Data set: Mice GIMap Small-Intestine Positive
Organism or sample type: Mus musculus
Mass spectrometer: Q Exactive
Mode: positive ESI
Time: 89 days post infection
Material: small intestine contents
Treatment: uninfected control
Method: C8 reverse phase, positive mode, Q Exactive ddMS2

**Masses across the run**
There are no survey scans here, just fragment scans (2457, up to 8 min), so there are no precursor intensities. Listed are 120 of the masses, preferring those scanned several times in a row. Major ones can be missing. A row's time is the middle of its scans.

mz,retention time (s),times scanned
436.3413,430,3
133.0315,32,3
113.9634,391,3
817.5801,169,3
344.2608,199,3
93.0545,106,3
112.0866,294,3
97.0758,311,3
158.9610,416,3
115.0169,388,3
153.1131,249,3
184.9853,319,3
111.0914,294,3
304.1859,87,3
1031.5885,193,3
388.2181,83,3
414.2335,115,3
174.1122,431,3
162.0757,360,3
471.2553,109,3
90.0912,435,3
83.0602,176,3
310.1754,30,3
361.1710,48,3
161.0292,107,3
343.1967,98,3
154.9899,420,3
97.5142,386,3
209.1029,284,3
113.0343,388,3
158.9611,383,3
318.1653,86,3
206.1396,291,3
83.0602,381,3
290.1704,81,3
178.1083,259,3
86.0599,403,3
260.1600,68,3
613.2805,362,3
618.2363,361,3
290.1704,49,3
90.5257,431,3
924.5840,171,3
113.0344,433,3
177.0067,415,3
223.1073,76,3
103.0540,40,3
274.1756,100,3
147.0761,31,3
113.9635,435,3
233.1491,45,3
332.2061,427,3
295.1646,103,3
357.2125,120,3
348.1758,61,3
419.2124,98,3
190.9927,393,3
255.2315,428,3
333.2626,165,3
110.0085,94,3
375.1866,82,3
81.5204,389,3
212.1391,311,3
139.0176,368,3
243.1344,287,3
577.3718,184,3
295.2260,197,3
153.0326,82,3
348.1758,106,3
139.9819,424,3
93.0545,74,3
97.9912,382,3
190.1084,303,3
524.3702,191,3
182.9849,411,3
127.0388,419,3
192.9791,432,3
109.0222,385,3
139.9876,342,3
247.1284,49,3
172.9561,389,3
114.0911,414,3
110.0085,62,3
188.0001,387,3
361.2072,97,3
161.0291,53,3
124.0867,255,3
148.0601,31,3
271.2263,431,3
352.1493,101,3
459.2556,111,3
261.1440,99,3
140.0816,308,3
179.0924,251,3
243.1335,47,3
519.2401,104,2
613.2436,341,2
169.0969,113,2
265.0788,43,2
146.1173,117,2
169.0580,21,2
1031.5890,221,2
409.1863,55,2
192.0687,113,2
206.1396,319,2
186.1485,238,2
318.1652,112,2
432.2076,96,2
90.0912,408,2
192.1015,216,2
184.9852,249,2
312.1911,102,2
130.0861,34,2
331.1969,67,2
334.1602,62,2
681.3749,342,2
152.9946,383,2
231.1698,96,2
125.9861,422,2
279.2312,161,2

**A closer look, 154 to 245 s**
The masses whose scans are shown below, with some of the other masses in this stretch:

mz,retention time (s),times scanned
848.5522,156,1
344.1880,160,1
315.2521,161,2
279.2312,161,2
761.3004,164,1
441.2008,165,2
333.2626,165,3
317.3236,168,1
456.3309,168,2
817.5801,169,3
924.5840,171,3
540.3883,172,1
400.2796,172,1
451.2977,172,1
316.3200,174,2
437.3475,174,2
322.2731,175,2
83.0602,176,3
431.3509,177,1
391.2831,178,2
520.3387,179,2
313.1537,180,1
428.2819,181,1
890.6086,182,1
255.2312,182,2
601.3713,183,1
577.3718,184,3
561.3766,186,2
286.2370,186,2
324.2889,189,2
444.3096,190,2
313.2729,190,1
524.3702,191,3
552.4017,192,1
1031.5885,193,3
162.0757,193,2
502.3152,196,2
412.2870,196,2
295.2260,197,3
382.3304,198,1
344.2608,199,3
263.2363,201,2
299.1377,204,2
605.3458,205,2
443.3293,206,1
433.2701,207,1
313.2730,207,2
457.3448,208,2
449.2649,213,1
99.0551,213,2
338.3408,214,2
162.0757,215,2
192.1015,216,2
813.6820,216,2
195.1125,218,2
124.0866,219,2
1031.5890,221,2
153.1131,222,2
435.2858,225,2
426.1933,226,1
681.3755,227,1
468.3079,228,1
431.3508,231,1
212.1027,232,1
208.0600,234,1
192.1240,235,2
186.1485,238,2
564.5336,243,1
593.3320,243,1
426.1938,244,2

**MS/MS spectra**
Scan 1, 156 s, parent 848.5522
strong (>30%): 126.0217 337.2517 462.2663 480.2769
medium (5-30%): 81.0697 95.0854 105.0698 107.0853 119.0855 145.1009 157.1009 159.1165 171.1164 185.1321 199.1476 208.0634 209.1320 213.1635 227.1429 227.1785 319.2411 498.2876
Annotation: Low-mass fragments fit 171.1164 C13H15+, 159.1165 C12H15+, 157.1009 C12H13+, 145.1009 C11H13+, 119.0855 C9H11+, 107.0853 C8H11+, 105.0698 C8H9+, 95.0854 C7H11+, 81.0697 C6H9+.

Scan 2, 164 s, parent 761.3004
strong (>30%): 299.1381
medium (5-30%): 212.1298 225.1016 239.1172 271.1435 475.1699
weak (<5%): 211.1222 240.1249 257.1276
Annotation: Ion C39H45N4O12+, likely [M+H]+ of C39H44N4O12; structure open.
Peak formulas, by exact mass:
  475.1699: C23H27N2O9+
  299.1381: C17H19N2O3+
  271.1435: C16H19N2O2+
  239.1172: C15H15N2O+
  225.1016: C14H13N2O+
  211.1222: C14H15N2+
Possible structures for C39H44N4O12 [M+H]+ (probability):
  Bilirubin glucuronide, C=CC1=C(C)C(=Cc2[nH]c(Cc3[nH]c(C=C4NC(=O)C(C)=C4C=C)c(C)c3CCC(=O)O)c(CCC(=O)OC3OC(C(=O)O)C(O)C(O)C3O)c2C)NC1=O, p=0.27
  mono(glucosyluronic acid)bilirubin, C=CC1=C(C)C(=Cc2[nH]c(Cc3[nH]c(C=C4NC(=O)C(C)=C4C=C)c(C)c3CCC(=O)OC3OC(C(=O)O)C(O)C(O)C3O)c(CCC(=O)O)c2C)NC1=O, p=0.24
  C=CC1=C(C)C(=Cc2[nH]c(Cc3[nH]c(C=C4NC(=O)C(C)=C4C=C)c(C)c3CCC(=O)OC3C(O)C(O)OC(C(=O)O)C3O)c(CCC(=O)O)c2C)NC1=O, p=0.06
  C=CC1=C(C)C(=Cc2[nH]c(Cc3[nH]c(C=C4NC(=O)C(C)=C4C=C)c(C)c3CCC(=O)O)c(CCC(=O)OC3C(O)C(O)OC(C(=O)O)C3O)c2C)NC1=O, p=0.06
  C=CC1=C(C)C(=Cc2[nH]c(Cc3[nH]c(C=C4NC(=O)C(C)=C4C=C)c(C)c3CCC(=O)O)c(CCC(=O)OC3C(O)OC(C(=O)O)C(O)C3O)c2C)NC1=O, p=0.04
  something else, p=0.33

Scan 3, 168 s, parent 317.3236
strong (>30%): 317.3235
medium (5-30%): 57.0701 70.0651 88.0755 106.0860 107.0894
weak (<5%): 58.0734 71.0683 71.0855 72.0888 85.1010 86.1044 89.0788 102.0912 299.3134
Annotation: Composition C19H42NO2+; not identified further. The selected precursor is its M+1 isotope peak.

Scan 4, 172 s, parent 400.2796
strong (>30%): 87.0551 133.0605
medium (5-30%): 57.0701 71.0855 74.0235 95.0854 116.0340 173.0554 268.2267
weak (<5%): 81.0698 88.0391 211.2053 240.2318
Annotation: [M+H]+ of C20H37N3O5; a weak lead is CCCCCCCCCCCCCC(=O)NCC(=O)NC(CC(N)=O)C(=O)O or something close to it. Likely class: Carboxylic acids and derivatives.
Peak formulas, by exact mass:
  268.2267: C16H30NO2+
  173.0554: C6H9N2O4+
  133.0605: C4H9N2O3+
  116.0340: C4H6NO3+
  95.0854: C7H11+
  88.0391: C3H6NO2+
  87.0551: C3H7N2O+
  81.0698: C6H9+
  74.0235: C2H4NO2+
  71.0855: C5H11+
  57.0701: C4H9+

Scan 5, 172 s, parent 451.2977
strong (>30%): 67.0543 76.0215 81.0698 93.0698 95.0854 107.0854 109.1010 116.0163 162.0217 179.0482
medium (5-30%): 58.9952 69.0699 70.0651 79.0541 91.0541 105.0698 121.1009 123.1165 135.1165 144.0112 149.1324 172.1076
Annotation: Ion C25H43N2O3S+, likely [M+H]+ of C25H42N2O3S; structure open. Likely class: Carboxylic acids and derivatives.
Peak formulas, by exact mass:
  162.0217: C5H8NO3S+
  149.1324: C11H17+
  144.0112: C5H6NO2S+
  135.1165: C10H15+
  123.1165: C9H15+
  121.1009: C9H13+
  116.0163: C4H6NOS+
  109.1010: C8H13+
  107.0854: C8H11+
  105.0698: C8H9+
  95.0854: C7H11+
  93.0698: C7H9+
  91.0541: C7H7+
  81.0698: C6H9+
  79.0541: C6H7+
  76.0215: C2H6NS+
  70.0651: C4H8N+
  69.0699: C5H9+
  67.0543: C5H7+
  58.9952: C2H3S+
Possible structures for C25H42N2O3S [M+H]+ (probability):
  S-[(2E,6E,10E)-geranylgeranyl]-cysteinylglycine, CC(C)=CCCC(C)=CCCC(C)=CCCC(C)=CCSCC(N)C(=O)NCC(=O)O, p=0.47
  something else, p=0.53

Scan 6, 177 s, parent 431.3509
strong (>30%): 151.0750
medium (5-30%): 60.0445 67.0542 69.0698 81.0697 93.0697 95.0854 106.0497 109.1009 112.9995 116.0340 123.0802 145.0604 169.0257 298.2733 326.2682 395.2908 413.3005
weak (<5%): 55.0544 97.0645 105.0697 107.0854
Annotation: Best ion formula, uncertain: C28H47O3+.
Peak formulas, by exact mass:
  151.0750: C9H11O2+
  123.0802: C8H11O+
  109.1009: C8H13+
  105.0697: C8H9+
  95.0854: C7H11+
  93.0697: C7H9+
  81.0697: C6H9+
  69.0698: C5H9+
  67.0542: C5H7+
  55.0544: C4H7+

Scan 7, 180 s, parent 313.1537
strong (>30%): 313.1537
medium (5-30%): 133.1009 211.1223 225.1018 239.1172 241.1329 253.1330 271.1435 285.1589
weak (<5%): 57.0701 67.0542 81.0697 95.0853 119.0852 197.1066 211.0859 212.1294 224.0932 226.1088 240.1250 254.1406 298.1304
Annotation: Neutral losses: CO to 285.1589, C2H2O to 271.1435, C2H4O2 to 253.1330. Formula candidates: C18H21N2O3+, score 0.75. The first would be C18H20N2O3 as [M+H]+. Assuming C18H21N2O3+: assigned ions: 285.1589 C17H21N2O2+, 271.1435 C16H19N2O2+, 253.1330 C16H17N2O+, 241.1329 C15H17N2O+, 239.1172 C15H15N2O+, 225.1018 C14H13N2O+, 211.1223 C14H15N2+, 211.0859 C13H11N2O+, 197.1066 C13H13N2+, 133.1009 C10H13+, 119.0852 C9H11+, 95.0853 C7H11+, 81.0697 C6H9+, 67.0542 C5H7+, 57.0701 C4H9+.

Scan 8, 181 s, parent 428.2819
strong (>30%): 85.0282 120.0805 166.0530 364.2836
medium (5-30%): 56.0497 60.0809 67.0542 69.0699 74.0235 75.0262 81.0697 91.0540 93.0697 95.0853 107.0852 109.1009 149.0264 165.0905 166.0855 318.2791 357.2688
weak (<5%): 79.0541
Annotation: Ion C23H42NO4S+, likely [M+H]+ of C23H41NO4S; structure open. Likely class: Carboxylic acids and derivatives. This scan alone may not settle the call.
Peak formulas, by exact mass:
  364.2836: C22H38NO3+ loss of CH4OS
  318.2791: C21H36NO+
  166.0855: C9H12NO2+
  166.0530: C5H12NO3S+
  165.0905: C10H13O2+
  149.0264: C5H9O3S+
  120.0805: C8H10N+
  109.1009: C8H13+
  107.0852: C8H11+
  95.0853: C7H11+
  93.0697: C7H9+
  91.0540: C7H7+
  85.0282: C4H5O2+
  81.0697: C6H9+
  79.0541: C6H7+
  74.0235: C2H4NO2+
  69.0699: C5H9+
  67.0542: C5H7+
  60.0809: C3H10N+
  56.0497: C3H6N+

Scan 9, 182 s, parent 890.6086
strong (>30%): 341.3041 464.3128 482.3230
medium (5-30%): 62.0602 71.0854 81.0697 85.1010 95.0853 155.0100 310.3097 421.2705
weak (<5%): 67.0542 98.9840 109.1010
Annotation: Low-mass fragments fit 95.0853 C7H11+, 85.1010 C6H13+, 81.0697 C6H9+, 71.0854 C5H11+, 62.0602 C2H8NO+.

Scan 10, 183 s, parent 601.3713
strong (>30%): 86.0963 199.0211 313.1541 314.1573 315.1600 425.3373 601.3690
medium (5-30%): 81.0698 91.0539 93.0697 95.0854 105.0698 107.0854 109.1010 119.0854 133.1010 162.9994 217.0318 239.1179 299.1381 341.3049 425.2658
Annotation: Low-mass fragments fit 133.1010 C10H13+, 119.0854 C9H11+, 109.1010 C8H13+, 107.0854 C8H11+, 105.0698 C8H9+, 95.0854 C7H11+, 93.0697 C7H9+, 91.0539 C7H7+, 86.0963 C5H12N+, 81.0698 C6H9+. Often a marker: 86.0963 (leucine or isoleucine immonium); isomers are possible.

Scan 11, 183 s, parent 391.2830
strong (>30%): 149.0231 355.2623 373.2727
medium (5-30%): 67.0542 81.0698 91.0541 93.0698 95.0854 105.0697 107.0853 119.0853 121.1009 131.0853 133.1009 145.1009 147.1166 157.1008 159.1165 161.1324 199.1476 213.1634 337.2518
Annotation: [M+H]+ of C24H38O4; probably 12-Ketolithocholic acid, CC(CCC(=O)O)C1CCC2C3CCC4CC(O)CCC4(C)C3CC(=O)C12C or a near isomer. Likely class: Steroids and steroid derivatives.
Peak formulas, by exact mass:
  373.2727: C24H37O3+ loss of H2O
  355.2623: C24H35O2+ loss of 2 H2O
  337.2518: C24H33O+ loss of 3 H2O
  213.1634: C16H21+
  199.1476: C15H19+
  161.1324: C12H17+
  159.1165: C12H15+
  157.1008: C12H13+
  149.0231: C8H5O3+
  147.1166: C11H15+
  145.1009: C11H13+
  133.1009: C10H13+
  131.0853: C10H11+
  121.1009: C9H13+
  119.0853: C9H11+
  107.0853: C8H11+
  105.0697: C8H9+
  95.0854: C7H11+
  93.0698: C7H9+
  91.0541: C7H7+
  81.0698: C6H9+
  67.0542: C5H7+
Possible structures for C24H38O4 [M+H]+ (probability):
  12-Ketolithocholic acid, CC(CCC(=O)O)C1CCC2C3CCC4CC(O)CCC4(C)C3CC(=O)C12C, p=0.28
  3beta-Hydroxy-11-oxo-5beta-cholan-24-oic Acid, CC(CCC(=O)O)C1CCC2C3CCC4CC(O)CCC4(C)C3C(=O)CC12C, p=0.12
  3alpha,7beta-Dihydroxy-5beta-chol-22-en-24-oic Acid, CC(C=CC(=O)O)C1CCC2C3C(O)CC4CC(O)CCC4(C)C3CCC12C, p=0.06
  7beta-Hydroxy-12-oxo-5beta-cholan-24-oic Acid, CC(CCC(=O)O)C1CCC2C3C(O)CC4CCCCC4(C)C3CC(=O)C12C, p=0.05
  something else, p=0.49

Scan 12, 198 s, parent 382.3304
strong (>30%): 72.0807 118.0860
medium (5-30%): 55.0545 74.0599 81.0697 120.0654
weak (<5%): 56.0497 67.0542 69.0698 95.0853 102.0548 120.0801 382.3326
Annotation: A weak lead: FA 18:1 amide of valine, C23H43NO3, [M+H]+.
Peak formulas, by exact mass:
  382.3326: C23H44NO3+ (precursor)
  120.0801: C8H10N+
  120.0654: C4H10NO3+
  118.0860: C5H12NO2+
  102.0548: C4H8NO2+
  95.0853: C7H11+
  81.0697: C6H9+
  74.0599: C3H8NO+
  72.0807: C4H10N+
  69.0698: C5H9+
  67.0542: C5H7+
  55.0545: C4H7+

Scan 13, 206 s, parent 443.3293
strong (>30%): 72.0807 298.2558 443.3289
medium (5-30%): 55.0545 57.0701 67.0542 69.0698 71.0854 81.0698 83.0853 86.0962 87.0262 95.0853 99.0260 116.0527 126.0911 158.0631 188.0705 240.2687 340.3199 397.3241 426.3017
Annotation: Ion C24H47N2O3S+, likely [M+H]+ of C24H46N2O3S; structure open.
Peak formulas, by exact mass:
  443.3289: C24H47N2O3S+ (precursor)
  426.3017: C24H44NO3S+ loss of NH3
  397.3241: C23H45N2OS+ loss of CH2O2
  340.3199: C21H42NO2+
  298.2558: C18H36NS+
  240.2687: C16H34N+
  158.0631: C7H12NOS+
  126.0911: C7H12NO+
  116.0527: C5H10NS+
  99.0260: C5H7S+
  95.0853: C7H11+
  87.0262: C4H7S+
  86.0962: C5H12N+
  83.0853: C6H11+
  81.0698: C6H9+
  72.0807: C4H10N+
  71.0854: C5H11+
  69.0698: C5H9+
  67.0542: C5H7+
  57.0701: C4H9+
  55.0545: C4H7+
Possible structures for C24H46N2O3S [M+H]+ (probability):
  CCCCCCCCCCCCCCCC1NC(C(=O)NC(C(=O)O)C(C)C)CS1 (in silico), p=0.16
  something else, p=0.84

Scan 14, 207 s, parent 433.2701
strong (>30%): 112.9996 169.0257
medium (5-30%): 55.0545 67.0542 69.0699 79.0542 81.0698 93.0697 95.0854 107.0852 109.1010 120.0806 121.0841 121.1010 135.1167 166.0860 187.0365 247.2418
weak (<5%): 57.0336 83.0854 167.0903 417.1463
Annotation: Low-mass fragments fit 166.0860 C9H12NO2+, 135.1167 C10H15+, 121.1010 C9H13+, 120.0806 C8H10N+, 109.1010 C8H13+, 107.0852 C8H11+, 95.0854 C7H11+, 93.0697 C7H9+, 81.0698 C6H9+, 79.0542 C6H7+, 69.0699 C5H9+, 67.0542 C5H7+, 55.0545 C4H7+. Often a marker: 120.0806 (phenylalanine immonium); isomers are possible.

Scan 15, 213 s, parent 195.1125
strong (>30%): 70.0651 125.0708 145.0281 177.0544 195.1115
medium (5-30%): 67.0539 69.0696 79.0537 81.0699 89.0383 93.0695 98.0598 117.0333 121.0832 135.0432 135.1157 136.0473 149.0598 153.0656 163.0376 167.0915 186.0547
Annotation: Ion C10H15N2O2+, likely [M+H]+ of C10H14N2O2; structure open.
Peak formulas, by exact mass:
  195.1115: C10H15N2O2+ (precursor)
  153.0656: C7H9N2O2+ loss of C3H6
  149.0598: C9H9O2+ loss of CH6N2
  135.0432: C8H7O2+ loss of C2H8N2
  125.0708: C6H9N2O+ loss of C4H6O
  117.0333: C8H5O+
  98.0598: C5H8NO+ loss of C5H7NO
  93.0695: C7H9+
  89.0383: C7H5+
  81.0699: C6H9+
  79.0537: C6H7+
  70.0651: C4H8N+
  69.0696: C5H9+
  67.0539: C5H7+
Possible structures for C10H14N2O2 [M+H]+ (probability):
  O=C1C2CCCN2C(=O)C2CCCN12, p=0.47
  C=CCC1NC(=O)C2CCCN2C1=O, p=0.08
  3,6-bis(prop-2-enyl)piperazine-2,5-dione, C=CCC1NC(=O)C(CC=C)NC1=O, p=0.07
  something else, p=0.38

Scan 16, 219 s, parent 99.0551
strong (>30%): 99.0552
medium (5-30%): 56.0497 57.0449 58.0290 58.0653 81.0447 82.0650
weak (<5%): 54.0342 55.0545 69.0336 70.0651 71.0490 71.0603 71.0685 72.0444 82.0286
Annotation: Composition C4H7N2O+; not identified further.
Peak formulas, by exact mass:
  99.0552: C4H7N2O+ (precursor)
  82.0286: C4H4NO+ loss of NH3
  81.0447: C4H5N2+ loss of H2O
  72.0444: C3H6NO+ loss of HCN
  71.0603: C3H7N2+ loss of CO
  58.0290: C2H4NO+ loss of C2H3N
  57.0449: C2H5N2+ loss of C2H2O
  56.0497: C3H6N+ loss of HNCO
  54.0342: C3H4N+ loss of CH3NO

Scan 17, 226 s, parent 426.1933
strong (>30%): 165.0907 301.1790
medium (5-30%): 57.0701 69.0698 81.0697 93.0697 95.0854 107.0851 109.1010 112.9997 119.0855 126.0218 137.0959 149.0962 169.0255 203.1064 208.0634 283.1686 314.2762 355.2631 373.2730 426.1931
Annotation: Ion C21H32NO6S+, likely [M+H]+ of C21H31NO6S; structure open.
Peak formulas, by exact mass:
  426.1931: C21H32NO6S+ (precursor)
  301.1790: C19H25O3+
  283.1686: C19H23O2+
  208.0634: C7H14NO4S+
  203.1064: C13H15O2+
  165.0907: C10H13O2+
  149.0962: C10H13O+
  137.0959: C9H13O+
  126.0218: C2H8NO3S+
  119.0855: C9H11+
  109.1010: C8H13+
  107.0851: C8H11+
  95.0854: C7H11+
  93.0697: C7H9+
  81.0697: C6H9+
  69.0698: C5H9+
  57.0701: C4H9+

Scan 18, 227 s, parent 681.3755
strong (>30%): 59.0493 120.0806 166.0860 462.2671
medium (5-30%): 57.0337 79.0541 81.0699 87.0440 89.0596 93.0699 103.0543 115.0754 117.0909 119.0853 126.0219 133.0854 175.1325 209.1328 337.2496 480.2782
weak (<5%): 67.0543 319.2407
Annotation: Low-mass fragments fit 166.0860 C9H12NO2+, 133.0854 C6H13O3+, 120.0806 C8H10N+, 119.0853 C9H11+, 117.0909 C6H13O2+, 115.0754 C6H11O2+, 103.0543 C8H7+, 93.0699 C7H9+, 89.0596 C4H9O2+, 87.0440 C4H7O2+, 81.0699 C6H9+, 79.0541 C6H7+, 59.0493 C3H7O+, 57.0337 C3H5O+. Often a marker: 120.0806 (phenylalanine immonium); isomers are possible.

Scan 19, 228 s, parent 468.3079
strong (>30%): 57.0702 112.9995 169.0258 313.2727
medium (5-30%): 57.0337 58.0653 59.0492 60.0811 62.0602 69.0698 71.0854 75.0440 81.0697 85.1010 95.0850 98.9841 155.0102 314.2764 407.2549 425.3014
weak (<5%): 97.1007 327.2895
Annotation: Composition C22H47NO7P+; not identified further. Likely class: Glycerophospholipids.
Peak formulas, by exact mass:
  425.3014: C21H46O6P+ loss of HNCO
  407.2549: C20H40O6P+ loss of C2H7NO
  327.2895: C20H39O3+
  313.2727: C19H37O3+
  169.0258: C4H10O5P+
  155.0102: C3H8O5P+
  112.9995: CH6O4P+
  98.9841: H4O4P+
  97.1007: C7H13+
  95.0850: C7H11+
  85.1010: C6H13+
  81.0697: C6H9+
  75.0440: C3H7O2+
  71.0854: C5H11+
  69.0698: C5H9+
  62.0602: C2H8NO+
  60.0811: C3H10N+
  59.0492: C3H7O+
  58.0653: C3H8N+
  57.0702: C4H9+
  57.0337: C3H5O+

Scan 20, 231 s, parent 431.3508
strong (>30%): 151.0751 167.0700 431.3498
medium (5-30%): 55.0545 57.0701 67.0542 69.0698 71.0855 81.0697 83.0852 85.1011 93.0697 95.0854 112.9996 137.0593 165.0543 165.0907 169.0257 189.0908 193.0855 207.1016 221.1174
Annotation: Composition C28H47O3+; not identified further.
Peak formulas, by exact mass:
  431.3498: C28H47O3+ (precursor)
  221.1174: C13H17O3+
  207.1016: C12H15O3+
  193.0855: C11H13O3+
  189.0908: C12H13O2+
  167.0700: C9H11O3+
  165.0907: C10H13O2+
  165.0543: C9H9O3+
  151.0751: C9H11O2+
  137.0593: C8H9O2+
  95.0854: C7H11+
  93.0697: C7H9+
  85.1011: C6H13+
  83.0852: C6H11+
  81.0697: C6H9+
  71.0855: C5H11+
  69.0698: C5H9+
  67.0542: C5H7+
  57.0701: C4H9+
  55.0545: C4H7+

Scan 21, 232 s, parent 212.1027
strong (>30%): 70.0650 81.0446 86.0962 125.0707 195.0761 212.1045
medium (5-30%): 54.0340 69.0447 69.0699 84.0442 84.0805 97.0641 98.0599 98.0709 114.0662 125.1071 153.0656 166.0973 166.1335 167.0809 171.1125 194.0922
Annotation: Composition C9H14N3O3+; not identified further.
Peak formulas, by exact mass:
  212.1045: C9H14N3O3+ (precursor)
  195.0761: C9H11N2O3+ loss of NH3
  194.0922: C9H12N3O2+ loss of H2O
  167.0809: C8H11N2O2+ loss of CH3NO
  166.0973: C8H12N3O+ loss of CH2O2
  153.0656: C7H9N2O2+ loss of C2H5NO
  125.1071: C7H13N2+ loss of C2HNO3
  125.0707: C6H9N2O+ loss of C3H5NO2
  114.0662: C4H8N3O+ loss of C5H6O2
  98.0709: C4H8N3+
  98.0599: C5H8NO+
  97.0641: C6H9O+
  86.0962: C5H12N+
  84.0805: C5H10N+
  84.0442: C4H6NO+
  81.0446: C4H5N2+
  70.0650: C4H8N+
  69.0699: C5H9+
  69.0447: C3H5N2+
  54.0340: C3H4N+

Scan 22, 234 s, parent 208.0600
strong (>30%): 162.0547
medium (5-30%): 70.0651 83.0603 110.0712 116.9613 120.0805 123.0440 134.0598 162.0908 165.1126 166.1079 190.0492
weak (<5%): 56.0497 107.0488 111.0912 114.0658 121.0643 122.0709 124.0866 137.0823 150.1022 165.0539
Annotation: Ion C10H10NO4+, likely [M+H]+ of C10H9NO4; structure open.
Peak formulas, by exact mass:
  190.0492: C10H8NO3+ loss of H2O
  162.0547: C9H8NO2+ loss of CH2O2
  134.0598: C8H8NO+ loss of C2H2O3
  123.0440: C7H7O2+ loss of C3H3NO2
  121.0643: C8H9O+ loss of C2HNO3
  120.0805: C8H10N+ loss of C2O4
  56.0497: C3H6N+

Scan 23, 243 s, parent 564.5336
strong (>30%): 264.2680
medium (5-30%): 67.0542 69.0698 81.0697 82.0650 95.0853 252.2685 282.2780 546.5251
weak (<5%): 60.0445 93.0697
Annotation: [M+H]+ of Cer 18:1;O2/18:1, C36H69NO3 (rule-based lipid annotation).
Peak formulas, by exact mass:
  546.5251: C36H68NO2+ loss of H2O
  282.2780: C18H36NO+
  264.2680: C18H34N+
  252.2685: C17H34N+
  95.0853: C7H11+
  93.0697: C7H9+
  82.0650: C5H8N+
  81.0697: C6H9+
  69.0698: C5H9+
  67.0542: C5H7+
  60.0445: C2H6NO+

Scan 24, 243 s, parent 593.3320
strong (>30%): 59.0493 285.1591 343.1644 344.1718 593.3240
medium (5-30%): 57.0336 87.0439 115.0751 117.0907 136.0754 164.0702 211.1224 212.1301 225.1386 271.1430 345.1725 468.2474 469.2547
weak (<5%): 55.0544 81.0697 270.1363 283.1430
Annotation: Low-mass fragments fit 136.0754 C8H10NO+, 117.0907 C6H13O2+, 115.0751 C6H11O2+, 87.0439 C4H7O2+, 59.0493 C3H7O+, 57.0336 C3H5O+. Formula candidates: C33H45N4O6+, score 0.12.

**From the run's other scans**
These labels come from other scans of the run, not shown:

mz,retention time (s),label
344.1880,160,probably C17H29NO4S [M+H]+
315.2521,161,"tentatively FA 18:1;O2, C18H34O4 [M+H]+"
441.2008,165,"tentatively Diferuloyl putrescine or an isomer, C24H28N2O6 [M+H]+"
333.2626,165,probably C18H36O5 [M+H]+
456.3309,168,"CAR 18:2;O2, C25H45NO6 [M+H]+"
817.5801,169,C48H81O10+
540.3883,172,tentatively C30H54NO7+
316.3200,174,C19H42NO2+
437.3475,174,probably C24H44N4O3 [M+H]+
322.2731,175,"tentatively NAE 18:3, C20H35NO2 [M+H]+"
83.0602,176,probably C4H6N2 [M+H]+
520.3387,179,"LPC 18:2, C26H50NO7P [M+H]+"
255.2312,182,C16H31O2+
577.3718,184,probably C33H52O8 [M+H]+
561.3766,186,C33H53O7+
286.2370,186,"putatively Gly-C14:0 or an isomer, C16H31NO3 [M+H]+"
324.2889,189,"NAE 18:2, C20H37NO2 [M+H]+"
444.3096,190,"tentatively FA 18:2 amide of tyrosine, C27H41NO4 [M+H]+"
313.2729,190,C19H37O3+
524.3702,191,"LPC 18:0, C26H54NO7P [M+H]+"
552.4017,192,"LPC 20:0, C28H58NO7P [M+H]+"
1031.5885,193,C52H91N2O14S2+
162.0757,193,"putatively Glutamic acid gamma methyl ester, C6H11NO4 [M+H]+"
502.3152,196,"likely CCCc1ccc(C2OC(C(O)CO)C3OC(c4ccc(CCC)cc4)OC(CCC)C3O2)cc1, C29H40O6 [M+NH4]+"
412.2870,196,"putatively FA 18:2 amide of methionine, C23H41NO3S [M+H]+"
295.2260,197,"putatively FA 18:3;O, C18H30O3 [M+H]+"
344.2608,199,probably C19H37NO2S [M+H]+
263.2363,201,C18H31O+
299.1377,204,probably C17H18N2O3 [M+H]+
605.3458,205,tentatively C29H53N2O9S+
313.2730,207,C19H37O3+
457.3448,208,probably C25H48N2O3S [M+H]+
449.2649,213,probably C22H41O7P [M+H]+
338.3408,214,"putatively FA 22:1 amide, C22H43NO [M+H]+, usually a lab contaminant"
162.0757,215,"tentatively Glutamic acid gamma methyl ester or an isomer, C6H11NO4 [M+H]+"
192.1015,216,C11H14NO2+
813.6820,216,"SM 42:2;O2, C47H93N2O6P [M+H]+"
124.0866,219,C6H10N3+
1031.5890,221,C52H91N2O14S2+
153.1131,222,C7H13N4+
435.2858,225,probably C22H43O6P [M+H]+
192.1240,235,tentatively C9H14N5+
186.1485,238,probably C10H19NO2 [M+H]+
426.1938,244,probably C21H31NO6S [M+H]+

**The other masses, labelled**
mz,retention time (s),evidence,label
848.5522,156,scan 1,not assigned
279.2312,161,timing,probably [M+H-2H2O]+ of the molecule that gives 315.2521 (tentatively FA 18:1;O2)
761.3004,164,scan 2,probably C39H44N4O12 [M+H]+
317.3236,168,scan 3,perhaps an isotope peak of C19H42NO2+
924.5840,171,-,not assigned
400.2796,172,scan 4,"tentatively CCCCCCCCCCCCCC(=O)NCC(=O)NC(CC(N)=O)C(=O)O or an isomer, C20H37N3O5 [M+H]+"
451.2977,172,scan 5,probably C25H42N2O3S [M+H]+
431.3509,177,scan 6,tentatively C28H47O3+
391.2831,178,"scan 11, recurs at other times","likely 12-Ketolithocholic acid or an isomer, C24H38O4 [M+H]+ (perhaps background, or a peak's tail)"
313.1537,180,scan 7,not assigned
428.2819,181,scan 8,probably C23H41NO4S [M+H]+
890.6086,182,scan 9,not assigned
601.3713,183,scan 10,not assigned
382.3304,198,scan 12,"tentatively FA 18:1 amide of valine, C23H43NO3 [M+H]+"
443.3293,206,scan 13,probably C24H46N2O3S [M+H]+
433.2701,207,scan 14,not assigned
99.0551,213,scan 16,C4H7N2O+
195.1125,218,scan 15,probably C10H14N2O2 [M+H]+
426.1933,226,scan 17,probably C21H31NO6S [M+H]+
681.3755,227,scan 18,not assigned
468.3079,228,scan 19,C22H47NO7P+
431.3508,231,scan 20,C28H47O3+
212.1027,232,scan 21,C9H14N3O3+
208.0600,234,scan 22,probably C10H9NO4 [M+H]+
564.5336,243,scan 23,"Cer 18:1;O2/18:1, C36H69NO3 [M+H]+"
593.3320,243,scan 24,not assigned

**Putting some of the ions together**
- At 161 s, 2 masses probably come from one molecule, tentatively FA 18:1;O2 (C18H34O4): 315.2521 [M+H]+ and 279.2312 [M+H-2H2O]+.